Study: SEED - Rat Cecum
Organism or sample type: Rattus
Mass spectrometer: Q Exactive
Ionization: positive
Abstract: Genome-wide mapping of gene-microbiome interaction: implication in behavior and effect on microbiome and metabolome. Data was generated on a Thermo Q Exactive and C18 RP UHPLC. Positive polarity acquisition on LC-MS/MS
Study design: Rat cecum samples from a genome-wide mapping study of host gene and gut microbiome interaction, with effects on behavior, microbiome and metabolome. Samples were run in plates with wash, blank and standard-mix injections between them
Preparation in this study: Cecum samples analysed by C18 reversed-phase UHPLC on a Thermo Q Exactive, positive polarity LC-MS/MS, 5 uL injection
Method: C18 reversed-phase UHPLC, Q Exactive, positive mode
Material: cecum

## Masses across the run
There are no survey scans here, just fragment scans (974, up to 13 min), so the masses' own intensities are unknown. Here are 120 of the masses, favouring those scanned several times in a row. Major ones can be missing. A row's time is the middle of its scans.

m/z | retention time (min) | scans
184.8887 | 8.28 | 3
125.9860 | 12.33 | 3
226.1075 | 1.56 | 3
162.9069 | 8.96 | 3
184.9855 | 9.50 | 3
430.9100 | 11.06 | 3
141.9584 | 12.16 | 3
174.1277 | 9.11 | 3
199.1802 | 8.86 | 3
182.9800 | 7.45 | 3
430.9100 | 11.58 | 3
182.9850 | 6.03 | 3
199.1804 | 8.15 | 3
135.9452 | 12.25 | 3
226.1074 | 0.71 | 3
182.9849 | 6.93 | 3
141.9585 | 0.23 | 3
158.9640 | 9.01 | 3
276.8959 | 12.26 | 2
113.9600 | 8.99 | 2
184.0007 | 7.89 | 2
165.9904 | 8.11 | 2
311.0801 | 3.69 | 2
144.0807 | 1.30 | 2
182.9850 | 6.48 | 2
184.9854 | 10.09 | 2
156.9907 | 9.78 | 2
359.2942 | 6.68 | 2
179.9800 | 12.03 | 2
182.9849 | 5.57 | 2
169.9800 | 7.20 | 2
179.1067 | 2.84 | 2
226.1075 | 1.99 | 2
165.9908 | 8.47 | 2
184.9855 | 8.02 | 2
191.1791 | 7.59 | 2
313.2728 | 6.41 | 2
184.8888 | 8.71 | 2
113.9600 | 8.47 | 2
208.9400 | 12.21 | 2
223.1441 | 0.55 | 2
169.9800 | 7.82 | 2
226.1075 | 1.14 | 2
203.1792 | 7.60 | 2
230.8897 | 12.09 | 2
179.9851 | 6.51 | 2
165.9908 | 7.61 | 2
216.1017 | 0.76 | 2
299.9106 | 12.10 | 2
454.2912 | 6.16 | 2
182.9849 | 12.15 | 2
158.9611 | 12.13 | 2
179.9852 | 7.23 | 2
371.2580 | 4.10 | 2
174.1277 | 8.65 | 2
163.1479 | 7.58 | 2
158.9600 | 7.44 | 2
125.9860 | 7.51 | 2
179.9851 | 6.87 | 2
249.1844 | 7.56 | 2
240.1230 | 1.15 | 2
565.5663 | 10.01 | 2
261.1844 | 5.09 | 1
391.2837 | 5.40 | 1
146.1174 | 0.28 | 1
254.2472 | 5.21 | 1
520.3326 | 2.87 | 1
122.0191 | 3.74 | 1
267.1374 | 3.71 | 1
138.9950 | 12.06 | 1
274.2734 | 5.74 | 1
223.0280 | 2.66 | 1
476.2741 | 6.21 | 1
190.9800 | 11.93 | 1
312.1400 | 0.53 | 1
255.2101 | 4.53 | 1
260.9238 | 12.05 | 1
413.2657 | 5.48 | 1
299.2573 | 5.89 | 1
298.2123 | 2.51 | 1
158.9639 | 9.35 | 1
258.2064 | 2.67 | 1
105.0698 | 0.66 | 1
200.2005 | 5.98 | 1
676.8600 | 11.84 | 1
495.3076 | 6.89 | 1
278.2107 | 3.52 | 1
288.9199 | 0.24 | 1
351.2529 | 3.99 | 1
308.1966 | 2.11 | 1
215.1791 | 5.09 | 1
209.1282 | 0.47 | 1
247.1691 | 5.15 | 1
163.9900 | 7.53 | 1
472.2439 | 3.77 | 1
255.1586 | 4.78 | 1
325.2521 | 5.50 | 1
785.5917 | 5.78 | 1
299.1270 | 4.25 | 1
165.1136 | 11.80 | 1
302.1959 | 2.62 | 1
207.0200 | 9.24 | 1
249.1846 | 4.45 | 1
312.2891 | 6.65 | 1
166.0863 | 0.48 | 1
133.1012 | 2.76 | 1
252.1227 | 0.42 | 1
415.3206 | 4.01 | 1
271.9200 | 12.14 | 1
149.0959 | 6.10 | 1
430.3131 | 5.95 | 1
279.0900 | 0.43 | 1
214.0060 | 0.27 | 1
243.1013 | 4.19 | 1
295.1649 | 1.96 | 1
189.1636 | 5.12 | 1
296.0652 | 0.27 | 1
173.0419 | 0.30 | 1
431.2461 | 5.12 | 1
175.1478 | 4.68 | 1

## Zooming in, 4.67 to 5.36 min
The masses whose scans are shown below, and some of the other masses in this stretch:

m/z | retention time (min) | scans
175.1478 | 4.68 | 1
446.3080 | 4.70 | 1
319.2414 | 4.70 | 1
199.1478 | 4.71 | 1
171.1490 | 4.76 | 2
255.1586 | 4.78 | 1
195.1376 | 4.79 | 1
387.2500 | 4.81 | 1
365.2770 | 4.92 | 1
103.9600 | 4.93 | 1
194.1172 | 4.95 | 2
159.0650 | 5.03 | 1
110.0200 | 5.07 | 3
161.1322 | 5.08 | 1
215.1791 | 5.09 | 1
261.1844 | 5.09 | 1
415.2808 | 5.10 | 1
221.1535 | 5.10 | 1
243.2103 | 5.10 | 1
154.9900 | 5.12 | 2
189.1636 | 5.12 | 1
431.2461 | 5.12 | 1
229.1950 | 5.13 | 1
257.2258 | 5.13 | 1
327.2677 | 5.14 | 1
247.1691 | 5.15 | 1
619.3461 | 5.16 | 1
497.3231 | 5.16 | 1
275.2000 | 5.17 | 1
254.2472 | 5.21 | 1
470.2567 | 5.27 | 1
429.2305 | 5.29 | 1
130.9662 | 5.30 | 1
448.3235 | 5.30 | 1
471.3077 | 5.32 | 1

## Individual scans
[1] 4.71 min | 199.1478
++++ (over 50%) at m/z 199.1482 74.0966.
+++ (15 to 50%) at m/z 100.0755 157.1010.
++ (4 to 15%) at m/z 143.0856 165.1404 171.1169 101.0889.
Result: Neutral losses: C3H6 to 157.1010. Tentative composition C15H19+.

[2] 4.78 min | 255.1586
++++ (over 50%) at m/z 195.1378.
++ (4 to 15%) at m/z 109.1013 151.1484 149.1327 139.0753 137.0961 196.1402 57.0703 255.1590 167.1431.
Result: Neutral losses: C2H4O2 to 195.1378, C6H10O4 to 109.1013. Ion C14H23O4+, likely [M+H]+ of C14H22O4; structure open. Confidence 0.90.

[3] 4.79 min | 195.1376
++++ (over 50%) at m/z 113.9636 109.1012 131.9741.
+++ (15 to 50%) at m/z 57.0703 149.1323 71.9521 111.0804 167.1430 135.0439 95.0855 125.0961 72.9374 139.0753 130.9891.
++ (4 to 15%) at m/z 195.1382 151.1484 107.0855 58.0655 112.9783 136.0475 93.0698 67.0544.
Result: Neutral losses: CO to 167.1430, CO2 to 151.1484, CH2O2 to 149.1323, C4H8 to 139.0753. Ion C12H19O2+, likely [M+H]+ of C12H18O2; structure open. Confidence 0.73.

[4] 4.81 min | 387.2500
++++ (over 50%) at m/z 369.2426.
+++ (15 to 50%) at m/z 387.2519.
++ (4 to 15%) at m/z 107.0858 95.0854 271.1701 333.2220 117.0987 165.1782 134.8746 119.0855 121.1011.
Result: Assigned product ions: 121.1011 C9H13+, 119.0855 C9H11+, 107.0858 C8H11+, 95.0854 C7H11+. Ion C22H36NaO4+, likely [M+Na]+ of C22H36O4; structure open.

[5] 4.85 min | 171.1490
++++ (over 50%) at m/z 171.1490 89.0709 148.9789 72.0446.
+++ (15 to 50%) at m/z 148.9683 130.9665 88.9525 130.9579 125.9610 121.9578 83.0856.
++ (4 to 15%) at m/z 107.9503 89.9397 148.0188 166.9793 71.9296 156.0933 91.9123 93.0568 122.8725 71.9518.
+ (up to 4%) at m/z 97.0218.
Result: Fragment formulas: 89.0709 C3H9N2O+, 83.0856 C6H11+, 72.0446 C3H6NO+. Ion C9H19N2O+, likely [M+H]+ of C9H18N2O; structure open.

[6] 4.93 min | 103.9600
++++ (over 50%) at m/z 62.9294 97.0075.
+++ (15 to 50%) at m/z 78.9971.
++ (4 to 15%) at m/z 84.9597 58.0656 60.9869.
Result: Likely inorganic or metal-containing ion. Confidence 0.80.

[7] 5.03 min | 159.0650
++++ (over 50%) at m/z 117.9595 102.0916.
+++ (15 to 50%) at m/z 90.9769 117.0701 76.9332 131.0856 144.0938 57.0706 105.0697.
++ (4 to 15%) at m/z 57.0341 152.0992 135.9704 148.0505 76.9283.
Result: Likely inorganic or metal-containing ion. This scan alone may not settle the call. Confidence 0.78.

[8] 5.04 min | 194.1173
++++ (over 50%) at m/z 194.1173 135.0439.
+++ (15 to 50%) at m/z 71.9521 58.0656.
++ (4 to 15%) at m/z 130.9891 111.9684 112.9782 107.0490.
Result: Neutral losses: C3H9N to 135.0439. Ion C11H16NO2+, likely [M]+ of C11H16NO2; structure open. Confidence 0.81.
Candidates for C11H16NO2 [M]+, with the chance of each:
- 0.48 (4-carboxyphenyl)methyl-trimethylazanium, C[N+](C)(C)Cc1ccc(C(=O)O)cc1
- 0.03 (3-carboxyphenyl)methyl-trimethylazanium, C[N+](C)(C)Cc1cccc(C(=O)O)c1
- 0.49 something else

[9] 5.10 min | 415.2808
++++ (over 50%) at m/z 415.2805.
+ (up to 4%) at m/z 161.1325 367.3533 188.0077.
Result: Tentative composition C24H40NaO4+.

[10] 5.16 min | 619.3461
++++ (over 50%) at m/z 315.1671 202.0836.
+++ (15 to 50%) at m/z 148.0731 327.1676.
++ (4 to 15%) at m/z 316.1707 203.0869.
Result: Assigned ions: 327.1676 C17H24N2NaO3+, 202.0836 C10H13NNaO2+, 148.0731 C7H11NNaO+. [M+Na]+ of C33H48N4O6, probably Stercobilinogen, CCC1C(=O)NC(Cc2[nH]c(Cc3[nH]c(CC4NC(=O)C(C)C4CC)c(C)c3CCC(=O)O)c(CCC(=O)O)c2C)C1C. Confidence 0.77.
Candidates for C33H48N4O6 [M+Na]+, with the chance of each:
- 0.77 Stercobilinogen, CCC1C(=O)NC(Cc2[nH]c(Cc3[nH]c(CC4NC(=O)C(C)C4CC)c(C)c3CCC(=O)O)c(CCC(=O)O)c2C)C1C
- 0.23 something else

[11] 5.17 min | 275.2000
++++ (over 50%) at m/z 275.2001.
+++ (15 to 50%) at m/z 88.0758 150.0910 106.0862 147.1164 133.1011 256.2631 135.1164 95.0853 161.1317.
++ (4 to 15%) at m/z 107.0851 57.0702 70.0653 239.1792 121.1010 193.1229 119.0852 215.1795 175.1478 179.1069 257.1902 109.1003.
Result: Neutral losses: H2O to 257.1902, 2 H2O to 239.1792, C2H4O2 to 215.1795. By mass alone: 147.1164 C11H15+, 135.1164 C10H15+, 133.1011 C10H13+, 107.0851 C8H11+, 95.0853 C7H11+.

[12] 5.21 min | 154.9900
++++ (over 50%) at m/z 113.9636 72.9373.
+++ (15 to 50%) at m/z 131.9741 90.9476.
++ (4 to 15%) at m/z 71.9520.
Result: Likely inorganic or metal-containing ion. Confidence 0.80.

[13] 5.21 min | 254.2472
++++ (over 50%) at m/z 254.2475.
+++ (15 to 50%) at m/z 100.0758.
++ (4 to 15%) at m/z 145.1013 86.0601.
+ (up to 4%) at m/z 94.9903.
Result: Ion C16H32NO+, likely [M+H]+ of C16H31NO; structure open. Confidence 0.72.

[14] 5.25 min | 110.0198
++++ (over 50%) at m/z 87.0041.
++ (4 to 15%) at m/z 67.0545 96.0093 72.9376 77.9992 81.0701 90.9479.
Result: Likely inorganic or metal-containing ion. This scan alone may not settle the call. Confidence 0.90.

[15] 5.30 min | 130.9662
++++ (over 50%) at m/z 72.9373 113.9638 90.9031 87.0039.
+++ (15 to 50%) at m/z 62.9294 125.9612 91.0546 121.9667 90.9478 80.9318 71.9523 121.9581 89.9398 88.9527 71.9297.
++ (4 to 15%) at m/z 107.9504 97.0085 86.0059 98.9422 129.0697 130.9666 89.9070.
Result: Likely inorganic or metal-containing ion. Confidence 0.80.

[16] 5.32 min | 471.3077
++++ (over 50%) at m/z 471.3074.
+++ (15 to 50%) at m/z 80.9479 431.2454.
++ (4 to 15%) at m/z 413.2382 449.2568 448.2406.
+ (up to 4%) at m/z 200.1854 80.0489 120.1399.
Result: Tentative composition C27H44NaO5+. This scan alone may not settle the call.

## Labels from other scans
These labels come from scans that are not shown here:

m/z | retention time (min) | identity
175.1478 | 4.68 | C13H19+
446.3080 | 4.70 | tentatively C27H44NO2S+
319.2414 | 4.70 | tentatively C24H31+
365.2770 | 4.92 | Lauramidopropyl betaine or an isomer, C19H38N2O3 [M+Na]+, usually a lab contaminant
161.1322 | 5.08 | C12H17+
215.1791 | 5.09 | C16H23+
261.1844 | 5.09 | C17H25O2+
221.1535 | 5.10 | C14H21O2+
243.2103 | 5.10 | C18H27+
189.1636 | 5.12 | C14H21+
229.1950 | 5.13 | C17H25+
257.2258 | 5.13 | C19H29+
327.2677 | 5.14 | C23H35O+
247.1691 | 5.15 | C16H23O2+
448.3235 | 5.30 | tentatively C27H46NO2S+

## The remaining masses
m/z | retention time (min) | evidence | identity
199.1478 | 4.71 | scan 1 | tentatively C15H19+
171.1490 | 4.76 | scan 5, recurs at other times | probably C9H18N2O [M+H]+ (perhaps background, or a peak's tail)
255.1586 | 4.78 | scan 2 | probably C14H22O4 [M+H]+
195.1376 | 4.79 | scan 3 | probably C12H18O2 [M+H]+
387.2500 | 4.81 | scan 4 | probably C22H36O4 [M+Na]+
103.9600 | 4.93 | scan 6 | probably an inorganic or metal-containing ion
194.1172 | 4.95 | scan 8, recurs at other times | probably C11H16NO2 [M]+ (perhaps background, or a peak's tail)
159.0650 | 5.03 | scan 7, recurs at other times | probably an inorganic or metal-containing ion (perhaps background, or a peak's tail)
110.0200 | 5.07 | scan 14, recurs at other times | probably an inorganic or metal-containing ion (perhaps background, or a peak's tail)
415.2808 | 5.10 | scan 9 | tentatively C24H40NaO4+
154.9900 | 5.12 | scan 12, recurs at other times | probably an inorganic or metal-containing ion (perhaps background, or a peak's tail)
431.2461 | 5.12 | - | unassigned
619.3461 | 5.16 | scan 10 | likely Stercobilinogen, C33H48N4O6 [M+Na]+
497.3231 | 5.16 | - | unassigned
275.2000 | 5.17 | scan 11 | unassigned
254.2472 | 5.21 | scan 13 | probably C16H31NO [M+H]+
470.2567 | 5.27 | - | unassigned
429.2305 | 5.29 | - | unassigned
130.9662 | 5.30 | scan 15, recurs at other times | probably an inorganic or metal-containing ion (perhaps background, or a peak's tail)
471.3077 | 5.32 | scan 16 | tentatively C27H44NaO5+